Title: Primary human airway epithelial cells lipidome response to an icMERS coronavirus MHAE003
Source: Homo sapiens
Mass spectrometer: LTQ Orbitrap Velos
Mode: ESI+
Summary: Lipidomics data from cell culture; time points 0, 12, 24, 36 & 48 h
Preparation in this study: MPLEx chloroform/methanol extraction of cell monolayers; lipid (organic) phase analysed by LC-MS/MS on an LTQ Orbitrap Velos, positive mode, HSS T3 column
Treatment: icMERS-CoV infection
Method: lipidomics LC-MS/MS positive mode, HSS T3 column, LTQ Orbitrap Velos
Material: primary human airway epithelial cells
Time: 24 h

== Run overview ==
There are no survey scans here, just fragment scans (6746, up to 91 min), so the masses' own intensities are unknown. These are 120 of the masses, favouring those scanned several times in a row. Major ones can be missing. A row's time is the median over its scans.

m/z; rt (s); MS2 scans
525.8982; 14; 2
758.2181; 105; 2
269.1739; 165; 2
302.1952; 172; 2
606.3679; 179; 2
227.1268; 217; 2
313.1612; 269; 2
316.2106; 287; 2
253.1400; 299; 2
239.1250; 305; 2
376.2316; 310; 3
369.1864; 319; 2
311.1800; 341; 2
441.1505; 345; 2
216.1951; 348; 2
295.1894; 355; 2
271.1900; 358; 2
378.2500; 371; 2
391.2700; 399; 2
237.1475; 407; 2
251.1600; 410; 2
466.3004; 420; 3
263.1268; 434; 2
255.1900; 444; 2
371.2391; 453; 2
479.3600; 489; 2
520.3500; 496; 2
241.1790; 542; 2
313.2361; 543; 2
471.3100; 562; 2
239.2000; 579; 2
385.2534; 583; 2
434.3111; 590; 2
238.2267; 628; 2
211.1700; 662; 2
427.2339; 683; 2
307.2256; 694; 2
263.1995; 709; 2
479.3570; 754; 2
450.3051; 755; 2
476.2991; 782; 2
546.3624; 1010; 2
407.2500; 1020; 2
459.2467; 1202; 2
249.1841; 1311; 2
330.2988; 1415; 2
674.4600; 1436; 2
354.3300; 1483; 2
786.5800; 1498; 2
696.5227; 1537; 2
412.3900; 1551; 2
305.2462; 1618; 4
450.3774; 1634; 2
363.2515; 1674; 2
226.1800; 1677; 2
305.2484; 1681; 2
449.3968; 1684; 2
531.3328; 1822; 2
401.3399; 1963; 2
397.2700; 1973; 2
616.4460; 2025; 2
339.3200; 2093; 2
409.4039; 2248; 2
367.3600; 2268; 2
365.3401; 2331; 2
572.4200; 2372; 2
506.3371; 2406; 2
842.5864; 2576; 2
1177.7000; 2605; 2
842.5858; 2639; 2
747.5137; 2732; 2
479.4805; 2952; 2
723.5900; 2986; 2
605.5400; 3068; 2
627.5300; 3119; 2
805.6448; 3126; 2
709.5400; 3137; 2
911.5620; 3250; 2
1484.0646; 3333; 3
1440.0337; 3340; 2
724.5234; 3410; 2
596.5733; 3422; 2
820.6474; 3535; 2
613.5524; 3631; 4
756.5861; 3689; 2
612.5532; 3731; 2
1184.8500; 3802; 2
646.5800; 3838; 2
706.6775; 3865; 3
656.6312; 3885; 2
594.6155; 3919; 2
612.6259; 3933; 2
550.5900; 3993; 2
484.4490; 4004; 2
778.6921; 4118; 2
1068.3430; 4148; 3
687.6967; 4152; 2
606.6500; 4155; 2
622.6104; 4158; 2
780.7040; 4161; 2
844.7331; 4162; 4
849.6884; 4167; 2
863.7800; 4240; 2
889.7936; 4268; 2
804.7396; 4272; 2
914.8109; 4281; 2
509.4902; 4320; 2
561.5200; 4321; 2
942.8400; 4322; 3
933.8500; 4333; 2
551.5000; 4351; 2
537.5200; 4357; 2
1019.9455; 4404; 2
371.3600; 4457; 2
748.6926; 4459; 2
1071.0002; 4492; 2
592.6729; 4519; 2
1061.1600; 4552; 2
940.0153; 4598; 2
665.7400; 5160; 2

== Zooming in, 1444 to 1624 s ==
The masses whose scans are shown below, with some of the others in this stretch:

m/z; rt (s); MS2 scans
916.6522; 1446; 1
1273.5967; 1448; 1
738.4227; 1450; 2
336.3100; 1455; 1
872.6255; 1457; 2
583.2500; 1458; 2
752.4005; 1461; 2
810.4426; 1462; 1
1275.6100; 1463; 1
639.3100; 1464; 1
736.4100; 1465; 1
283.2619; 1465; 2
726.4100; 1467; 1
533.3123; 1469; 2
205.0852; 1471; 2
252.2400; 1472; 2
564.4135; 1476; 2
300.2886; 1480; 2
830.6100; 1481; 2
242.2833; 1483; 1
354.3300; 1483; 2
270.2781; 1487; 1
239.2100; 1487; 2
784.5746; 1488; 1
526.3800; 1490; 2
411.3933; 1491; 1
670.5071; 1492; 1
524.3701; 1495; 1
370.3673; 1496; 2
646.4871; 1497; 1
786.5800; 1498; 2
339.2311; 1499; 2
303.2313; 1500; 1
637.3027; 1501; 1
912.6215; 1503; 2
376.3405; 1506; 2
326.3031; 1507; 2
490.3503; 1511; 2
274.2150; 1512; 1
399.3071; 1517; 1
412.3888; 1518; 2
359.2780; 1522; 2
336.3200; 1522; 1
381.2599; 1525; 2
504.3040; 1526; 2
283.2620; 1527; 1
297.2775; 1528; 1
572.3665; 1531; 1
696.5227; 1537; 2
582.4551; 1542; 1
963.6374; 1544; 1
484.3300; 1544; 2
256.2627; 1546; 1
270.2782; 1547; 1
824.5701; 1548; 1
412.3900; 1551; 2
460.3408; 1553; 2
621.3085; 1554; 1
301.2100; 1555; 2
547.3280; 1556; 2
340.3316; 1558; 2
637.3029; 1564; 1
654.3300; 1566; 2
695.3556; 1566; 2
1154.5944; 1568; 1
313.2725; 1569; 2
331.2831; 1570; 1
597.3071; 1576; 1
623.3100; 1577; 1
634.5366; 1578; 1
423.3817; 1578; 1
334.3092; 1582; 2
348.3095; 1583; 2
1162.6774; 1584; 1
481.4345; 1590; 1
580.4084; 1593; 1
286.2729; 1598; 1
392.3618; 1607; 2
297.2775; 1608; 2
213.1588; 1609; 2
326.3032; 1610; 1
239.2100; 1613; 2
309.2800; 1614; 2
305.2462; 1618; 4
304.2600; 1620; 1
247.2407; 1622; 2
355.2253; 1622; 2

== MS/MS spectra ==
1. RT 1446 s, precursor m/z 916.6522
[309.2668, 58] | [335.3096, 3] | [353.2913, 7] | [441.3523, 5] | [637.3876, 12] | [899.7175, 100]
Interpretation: Tentative composition C46H94NO16+. This scan alone may not settle the call. Much of the strong signal is not assigned to this ion.

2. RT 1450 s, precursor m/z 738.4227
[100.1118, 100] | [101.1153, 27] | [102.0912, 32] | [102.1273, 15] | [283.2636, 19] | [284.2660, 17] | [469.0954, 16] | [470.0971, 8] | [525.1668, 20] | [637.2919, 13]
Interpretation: Candidate ion formulas, none certain: C35H64NO15+ 0.25. Small ions: 102.1273 C6H16N+, 102.0912 C5H12NO+, 100.1118 C6H14N+.

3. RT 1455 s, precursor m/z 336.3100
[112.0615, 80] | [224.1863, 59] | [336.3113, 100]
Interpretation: Tentatively CC(C)(C)CC(C)(C)Nc1ncnc(NC(C)(C)CC(C)(C)C)n1 (C19H37N5, [M+H]+). (p = 0.66).
Candidates for C19H37N5 [M+H]+, with the chance of each: CC(C)(C)CC(C)(C)Nc1ncnc(NC(C)(C)CC(C)(C)C)n1, p=66% | 2-N,4-N-bis(2-ethylhexyl)-1,3,5-triazine-2,4-diamine, CCCCC(CC)CNc1ncnc(NCC(CC)CCCC)n1, p=6% | CCC(C)(C)C(C)(C)Nc1ncnc(NC(C)(C)C(C)(C)CC)n1, p=5% | none of these, p=23%

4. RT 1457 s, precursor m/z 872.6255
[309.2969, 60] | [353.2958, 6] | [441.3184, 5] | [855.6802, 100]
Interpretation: The ion is C44H90NO15+. This scan alone may not settle the call. Much of the strong signal is not assigned to this ion.

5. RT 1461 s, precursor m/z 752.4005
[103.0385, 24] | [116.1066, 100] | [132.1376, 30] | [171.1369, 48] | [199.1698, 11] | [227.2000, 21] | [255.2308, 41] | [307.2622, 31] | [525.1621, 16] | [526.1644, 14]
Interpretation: Small ions: 132.1376 C7H18NO+, 103.0385 C4H7O3+.

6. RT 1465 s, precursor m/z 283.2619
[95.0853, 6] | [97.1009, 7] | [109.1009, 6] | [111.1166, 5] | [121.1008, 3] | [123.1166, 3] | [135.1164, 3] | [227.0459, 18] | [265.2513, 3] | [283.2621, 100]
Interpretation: Peaks explained: 109.1009 C8H13+, 97.1009 C7H13+, 95.0853 C7H11+. Likely formula C18H34O2 ([M+H]+, ion C18H35O2+). (p = 0.74)

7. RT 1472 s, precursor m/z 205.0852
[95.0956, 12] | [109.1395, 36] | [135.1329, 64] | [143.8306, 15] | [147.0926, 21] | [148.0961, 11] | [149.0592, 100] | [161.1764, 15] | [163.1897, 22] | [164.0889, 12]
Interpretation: Tentative composition C12H13O3+. Much of the strong signal is not assigned to this ion.

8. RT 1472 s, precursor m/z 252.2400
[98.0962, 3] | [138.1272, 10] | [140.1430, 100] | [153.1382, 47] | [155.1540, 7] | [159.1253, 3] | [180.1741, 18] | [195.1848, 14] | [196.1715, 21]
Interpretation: Assigned ions: 195.1848 C12H23N2+, 180.1741 C12H22N+, 153.1382 C9H17N2+, 140.1430 C9H18N+. Likely formula C15H29N3 ([M+H]+, ion C15H30N3+). (p = 0.76)

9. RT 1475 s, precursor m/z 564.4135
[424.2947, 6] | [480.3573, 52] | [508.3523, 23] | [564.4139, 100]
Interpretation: Fragment formulas: 508.3523 C31H46N3O3+, 480.3573 C30H46N3O2+, 424.2947 C26H38N3O2+. Tentative composition C35H54N3O3+. (p = 0.52)

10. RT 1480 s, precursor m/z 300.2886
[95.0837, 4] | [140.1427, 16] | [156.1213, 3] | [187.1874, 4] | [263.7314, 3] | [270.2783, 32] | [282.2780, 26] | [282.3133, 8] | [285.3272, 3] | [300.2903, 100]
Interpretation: The ion is C18H38NO2+. This scan alone may not settle the call. (p = 0.95)

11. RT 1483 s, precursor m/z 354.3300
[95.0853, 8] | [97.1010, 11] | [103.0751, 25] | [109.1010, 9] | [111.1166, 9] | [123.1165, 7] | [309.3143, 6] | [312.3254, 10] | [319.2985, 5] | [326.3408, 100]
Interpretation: Small ions: 111.1166 C8H15+, 109.1010 C8H13+, 103.0751 C5H11O2+, 97.1010 C7H13+, 95.0853 C7H11+.

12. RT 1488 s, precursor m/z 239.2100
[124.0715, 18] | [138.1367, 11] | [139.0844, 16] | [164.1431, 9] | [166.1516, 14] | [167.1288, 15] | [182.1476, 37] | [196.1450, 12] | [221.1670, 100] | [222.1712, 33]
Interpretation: The ion is C14H27N2O+. This scan alone may not settle the call. Much of the strong signal is not assigned to this ion.

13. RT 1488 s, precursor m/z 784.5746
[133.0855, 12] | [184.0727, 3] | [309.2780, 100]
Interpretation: Assigned product ions: 309.2780 C20H37O2+, 133.0855 C6H13O3+. Likely formula C40H78O13 ([M+NH4]+, ion C40H82NO13+). (p = 0.83).
Candidates for C40H78O13 [M+NH4]+, with the chance of each: CCCCCCCCC=CCCCCCCCC(=O)OCCOCCOCCOCCOCCOCCOCCOCCOCCOCCOCCO (in silico), p=18% | none of these, p=82%

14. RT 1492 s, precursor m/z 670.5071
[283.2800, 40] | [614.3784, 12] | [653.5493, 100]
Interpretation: Reads as inorganic or metal-containing ion. This scan alone may not settle the call. (p = 0.69)

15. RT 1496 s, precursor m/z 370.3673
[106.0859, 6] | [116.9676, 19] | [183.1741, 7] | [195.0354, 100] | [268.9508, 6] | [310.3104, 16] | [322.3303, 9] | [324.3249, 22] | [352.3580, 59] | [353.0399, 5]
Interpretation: Tentative composition C23H48NO2+. This scan alone may not settle the call.

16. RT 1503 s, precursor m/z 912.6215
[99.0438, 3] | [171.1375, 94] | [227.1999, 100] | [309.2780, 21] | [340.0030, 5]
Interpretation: Assigned ions: 309.2780 C20H37O2+, 227.1999 C14H27O2+, 171.1375 C10H19O2+. Tentative composition C46H90NO16+. (p = 0.57)

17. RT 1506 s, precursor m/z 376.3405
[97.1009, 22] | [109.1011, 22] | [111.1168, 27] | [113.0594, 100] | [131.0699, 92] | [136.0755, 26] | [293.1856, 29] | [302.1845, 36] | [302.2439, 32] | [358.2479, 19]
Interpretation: Fragment formulas: 131.0699 C6H11O3+, 113.0594 C6H9O2+. Tentative composition C21H46NO4+. (p = 0.66).
Candidates for C21H42O4 [M+NH4]+, with the chance of each: 2-methyl-6-[(2R)-pentadecan-2-yl]oxyoxane-3,5-diol, CCCCCCCCCCCCCC(C)OC1OC(C)C(O)CC1O, p=49% | none of these, p=51%

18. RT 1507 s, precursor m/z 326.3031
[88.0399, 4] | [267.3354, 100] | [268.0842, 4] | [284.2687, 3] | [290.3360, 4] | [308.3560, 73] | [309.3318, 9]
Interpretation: Tentative composition C20H40NO2+. Much of the strong signal is not assigned to this ion.

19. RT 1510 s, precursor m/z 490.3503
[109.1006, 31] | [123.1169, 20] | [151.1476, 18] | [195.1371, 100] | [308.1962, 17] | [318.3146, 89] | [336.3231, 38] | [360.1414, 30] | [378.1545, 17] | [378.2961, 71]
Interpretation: Peaks explained: 318.3146 C22H40N+, 195.1371 C12H19O2+, 151.1476 C11H19+, 123.1169 C9H15+, 109.1006 C8H13+. Tentative composition C29H48NO5+. (p = 0.64)

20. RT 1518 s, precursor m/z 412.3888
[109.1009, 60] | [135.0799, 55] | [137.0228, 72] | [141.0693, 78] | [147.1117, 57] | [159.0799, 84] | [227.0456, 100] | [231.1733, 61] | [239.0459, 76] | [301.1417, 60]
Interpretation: Small ions: 147.1117 C6H15N2O2+, 141.0693 C11H9+, 109.1009 C8H13+.

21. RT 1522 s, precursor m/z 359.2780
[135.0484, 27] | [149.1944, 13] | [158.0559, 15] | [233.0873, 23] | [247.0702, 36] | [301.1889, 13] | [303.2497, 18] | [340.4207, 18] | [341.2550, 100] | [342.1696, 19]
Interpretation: The ion is C20H39O5+. Another ion of the same compound would help confirm this. Much of the strong signal is not assigned to this ion.

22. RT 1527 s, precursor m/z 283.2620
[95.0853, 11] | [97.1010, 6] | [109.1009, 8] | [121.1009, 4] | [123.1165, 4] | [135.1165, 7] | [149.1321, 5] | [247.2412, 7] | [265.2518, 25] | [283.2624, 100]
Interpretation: Fragment formulas: 265.2518 C18H33O+, 135.1165 C10H15+, 109.1009 C8H13+, 95.0853 C7H11+. [M+H]+ of C18H34O2. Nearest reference: FA 18:1; the fit is partial. The chain is known only by its carbons and double bonds.

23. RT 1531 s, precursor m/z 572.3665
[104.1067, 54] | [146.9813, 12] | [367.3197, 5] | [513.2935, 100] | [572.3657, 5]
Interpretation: Fragment formulas: 513.2935 C25H47NaO7P+, 146.9813 C2H5NaO4P+, 104.1067 C5H14NO+. Likely formula C28H56NO7P ([M+Na]+, ion C28H56NNaO7P+). (p = 0.96)

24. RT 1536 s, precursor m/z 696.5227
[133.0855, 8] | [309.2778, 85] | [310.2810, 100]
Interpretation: Peaks explained: 309.2778 C20H37O2+, 133.0855 C6H13O3+. The ion is C36H74NO11+. Much of the strong signal is not assigned to this ion.

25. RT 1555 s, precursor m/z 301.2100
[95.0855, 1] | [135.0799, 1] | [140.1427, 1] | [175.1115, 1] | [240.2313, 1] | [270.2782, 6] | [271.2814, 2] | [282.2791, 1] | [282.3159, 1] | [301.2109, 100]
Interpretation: Tentative composition C15H29N2O4+. The call may need more than this one scan.

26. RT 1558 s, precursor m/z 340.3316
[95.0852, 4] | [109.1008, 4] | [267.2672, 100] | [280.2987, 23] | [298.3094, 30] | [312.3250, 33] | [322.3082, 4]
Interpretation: Candidate ion formulas, none certain: C20H42N3O+ 0.42.

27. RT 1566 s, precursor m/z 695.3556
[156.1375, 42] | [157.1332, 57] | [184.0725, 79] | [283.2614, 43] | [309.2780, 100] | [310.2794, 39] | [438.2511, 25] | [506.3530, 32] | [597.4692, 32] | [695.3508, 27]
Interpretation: Small ions: 157.1332 C8H17N2O+.

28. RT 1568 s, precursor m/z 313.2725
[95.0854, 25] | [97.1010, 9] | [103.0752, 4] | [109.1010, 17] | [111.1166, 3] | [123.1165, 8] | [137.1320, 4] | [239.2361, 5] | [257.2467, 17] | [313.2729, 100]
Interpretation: Assigned product ions: 257.2467 C16H33O2+, 109.1010 C8H13+, 97.1010 C7H13+, 95.0854 C7H11+. Probably MG 16:0, C19H38O4, as [M+H-H2O]+. (p = 0.73)

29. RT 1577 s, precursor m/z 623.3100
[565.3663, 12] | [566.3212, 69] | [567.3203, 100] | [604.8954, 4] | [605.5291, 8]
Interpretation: Candidate ion formulas, none certain: C36H48O7P+ 0.18.

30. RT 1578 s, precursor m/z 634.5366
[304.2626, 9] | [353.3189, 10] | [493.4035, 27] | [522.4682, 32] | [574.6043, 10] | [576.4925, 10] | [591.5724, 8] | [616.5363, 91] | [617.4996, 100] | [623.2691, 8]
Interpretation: Assigned product ions: 522.4682 C36H60NO+, 304.2626 C20H34NO+. Tentative composition C39H72NO5+.

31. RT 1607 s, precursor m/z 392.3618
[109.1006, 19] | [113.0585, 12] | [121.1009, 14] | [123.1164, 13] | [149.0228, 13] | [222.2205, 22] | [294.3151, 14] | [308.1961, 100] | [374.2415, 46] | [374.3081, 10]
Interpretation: Small ions: 123.1164 C9H15+, 121.1009 C9H13+, 109.1006 C8H13+.

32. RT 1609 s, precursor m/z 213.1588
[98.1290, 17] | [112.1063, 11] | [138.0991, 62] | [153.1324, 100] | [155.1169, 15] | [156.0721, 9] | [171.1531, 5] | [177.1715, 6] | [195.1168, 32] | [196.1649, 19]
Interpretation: Tentative composition C11H21N2O2+. Much of the strong signal is not assigned to this ion.

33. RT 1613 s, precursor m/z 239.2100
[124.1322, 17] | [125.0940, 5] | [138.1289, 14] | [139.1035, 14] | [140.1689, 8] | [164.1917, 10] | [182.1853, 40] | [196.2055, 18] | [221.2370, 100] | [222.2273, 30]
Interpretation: The ion is C14H27N2O+. This scan alone may not settle the call. Much of the strong signal is not assigned to this ion.

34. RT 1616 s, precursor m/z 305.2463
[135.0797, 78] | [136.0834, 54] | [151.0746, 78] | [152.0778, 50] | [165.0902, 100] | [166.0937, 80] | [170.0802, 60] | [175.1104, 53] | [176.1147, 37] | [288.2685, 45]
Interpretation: Peaks explained: 175.1104 C12H15O+, 165.0902 C10H13O2+, 151.0746 C9H11O2+, 135.0797 C9H11O+. The ion is C20H33O2+.

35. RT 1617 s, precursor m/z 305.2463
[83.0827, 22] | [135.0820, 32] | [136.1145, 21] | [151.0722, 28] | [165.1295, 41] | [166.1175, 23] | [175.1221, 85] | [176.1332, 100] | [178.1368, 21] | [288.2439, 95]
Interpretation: The ion is C20H33O2+. This scan alone may not settle the call. Much of the strong signal is not assigned to this ion.

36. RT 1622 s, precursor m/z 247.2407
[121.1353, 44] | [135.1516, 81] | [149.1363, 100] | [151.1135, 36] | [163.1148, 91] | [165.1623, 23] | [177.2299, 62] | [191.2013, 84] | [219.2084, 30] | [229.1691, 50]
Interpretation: The ion is C18H31+. This scan alone may not settle the call. Much of the strong signal is not assigned to this ion.

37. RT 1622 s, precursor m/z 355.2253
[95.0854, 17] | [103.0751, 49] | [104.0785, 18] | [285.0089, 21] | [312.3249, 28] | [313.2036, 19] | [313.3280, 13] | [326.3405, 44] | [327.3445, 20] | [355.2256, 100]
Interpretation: Tentative composition C23H31O3+. This scan alone may not settle the call.

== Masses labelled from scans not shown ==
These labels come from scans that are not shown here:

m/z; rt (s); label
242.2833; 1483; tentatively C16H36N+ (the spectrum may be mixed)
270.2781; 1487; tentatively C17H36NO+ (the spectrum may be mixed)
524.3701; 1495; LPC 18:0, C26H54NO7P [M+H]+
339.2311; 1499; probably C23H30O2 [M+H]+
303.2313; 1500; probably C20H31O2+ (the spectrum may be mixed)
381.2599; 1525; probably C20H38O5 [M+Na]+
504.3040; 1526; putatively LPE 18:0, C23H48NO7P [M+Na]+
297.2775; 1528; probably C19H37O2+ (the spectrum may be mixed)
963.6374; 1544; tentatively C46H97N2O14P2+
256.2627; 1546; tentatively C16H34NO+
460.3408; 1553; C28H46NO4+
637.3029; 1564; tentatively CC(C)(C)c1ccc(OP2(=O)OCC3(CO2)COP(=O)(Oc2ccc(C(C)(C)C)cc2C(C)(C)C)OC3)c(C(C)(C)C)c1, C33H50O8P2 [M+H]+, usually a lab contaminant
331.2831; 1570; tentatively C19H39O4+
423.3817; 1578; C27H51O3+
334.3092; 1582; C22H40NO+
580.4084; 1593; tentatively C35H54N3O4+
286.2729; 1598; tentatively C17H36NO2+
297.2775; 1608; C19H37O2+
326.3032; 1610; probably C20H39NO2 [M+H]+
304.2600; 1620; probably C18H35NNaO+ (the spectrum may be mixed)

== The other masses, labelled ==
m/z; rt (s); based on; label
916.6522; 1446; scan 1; tentatively C46H94NO16+ (the spectrum may be mixed)
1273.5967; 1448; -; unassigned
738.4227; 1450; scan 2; unassigned
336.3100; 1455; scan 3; tentatively CC(C)(C)CC(C)(C)Nc1ncnc(NC(C)(C)CC(C)(C)C)n1, C19H37N5 [M+H]+, usually a lab contaminant
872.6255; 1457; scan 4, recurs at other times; probably C44H90NO15+ (the spectrum may be mixed) (perhaps background, or a peak's tail)
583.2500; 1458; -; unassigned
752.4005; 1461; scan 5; unassigned
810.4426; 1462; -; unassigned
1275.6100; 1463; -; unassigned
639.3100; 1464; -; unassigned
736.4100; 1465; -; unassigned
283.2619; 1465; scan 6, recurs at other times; probably C18H34O2 [M+H]+ (perhaps background, or a peak's tail)
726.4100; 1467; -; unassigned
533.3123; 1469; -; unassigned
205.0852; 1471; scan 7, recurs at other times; tentatively C12H13O3+ (the spectrum may be mixed) (perhaps background, or a peak's tail)
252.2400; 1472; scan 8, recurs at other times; probably C15H29N3 [M+H]+ (perhaps background, or a peak's tail)
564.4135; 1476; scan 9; tentatively C35H54N3O3+
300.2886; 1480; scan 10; probably C18H38NO2+
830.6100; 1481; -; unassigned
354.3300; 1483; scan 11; unassigned
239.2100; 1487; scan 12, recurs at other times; probably C14H27N2O+ (the spectrum may be mixed) (perhaps background, or a peak's tail)
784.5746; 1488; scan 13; probably C40H78O13 [M+NH4]+
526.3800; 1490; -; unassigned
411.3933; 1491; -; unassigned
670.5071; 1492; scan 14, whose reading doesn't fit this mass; unassigned
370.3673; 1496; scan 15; tentatively C23H48NO2+
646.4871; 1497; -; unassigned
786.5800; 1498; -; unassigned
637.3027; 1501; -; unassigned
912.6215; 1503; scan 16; tentatively C46H90NO16+
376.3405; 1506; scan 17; tentatively C21H46NO4+
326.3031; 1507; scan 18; tentatively C20H40NO2+ (the spectrum may be mixed)
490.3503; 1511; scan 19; tentatively C29H48NO5+
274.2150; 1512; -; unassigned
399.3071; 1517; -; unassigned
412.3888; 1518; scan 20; unassigned
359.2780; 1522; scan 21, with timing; probably [M+H]+ of the molecule that gives 381.2599 (C20H38O5)
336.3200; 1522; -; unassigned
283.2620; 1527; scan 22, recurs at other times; tentatively FA 18:1 or an isomer, C18H34O2 [M+H]+ (perhaps background, or a peak's tail)
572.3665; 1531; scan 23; probably C28H56NO7P [M+Na]+
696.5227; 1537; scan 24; probably C36H74NO11+ (the spectrum may be mixed)
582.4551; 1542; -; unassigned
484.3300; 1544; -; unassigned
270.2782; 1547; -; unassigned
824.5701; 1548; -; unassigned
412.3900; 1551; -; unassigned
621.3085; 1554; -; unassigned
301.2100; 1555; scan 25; tentatively C15H29N2O4+
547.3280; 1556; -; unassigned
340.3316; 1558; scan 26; unassigned
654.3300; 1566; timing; probably [M+NH4]+ of the molecule that gives 637.3029 (C33H50O8P2), usually a lab contaminant
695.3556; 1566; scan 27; unassigned
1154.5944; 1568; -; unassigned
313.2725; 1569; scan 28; likely MG 16:0, C19H38O4 [M+H-H2O]+
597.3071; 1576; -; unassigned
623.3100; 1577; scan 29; unassigned
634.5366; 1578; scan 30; tentatively C39H72NO5+
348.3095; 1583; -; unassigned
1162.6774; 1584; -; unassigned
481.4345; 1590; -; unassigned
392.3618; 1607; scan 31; unassigned
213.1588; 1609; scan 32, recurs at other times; tentatively C11H21N2O2+ (the spectrum may be mixed) (perhaps background, or a peak's tail)
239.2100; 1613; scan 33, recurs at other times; probably C14H27N2O+ (the spectrum may be mixed) (perhaps background, or a peak's tail)
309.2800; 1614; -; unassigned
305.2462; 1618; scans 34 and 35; probably C20H33O2+
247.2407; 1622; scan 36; probably C18H31+ (the spectrum may be mixed)
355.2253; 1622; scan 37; tentatively C23H31O3+

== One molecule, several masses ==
- At 1525 s, 2 masses probably come from one molecule, C20H38O5: 381.2599 [M+Na]+ and 359.2780 [M+H]+.
- At 1564 s, 2 masses probably come from one molecule, tentatively CC(C)(C)c1ccc(OP2(=O)OCC3(CO2)COP(=O)(Oc2ccc(C(C)(C)C)cc2C(C)(C)C)OC3)c(C(C)(C)C)c1 (C33H50O8P2), usually a lab contaminant: 637.3029 [M+H]+ and 654.3300 [M+NH4]+.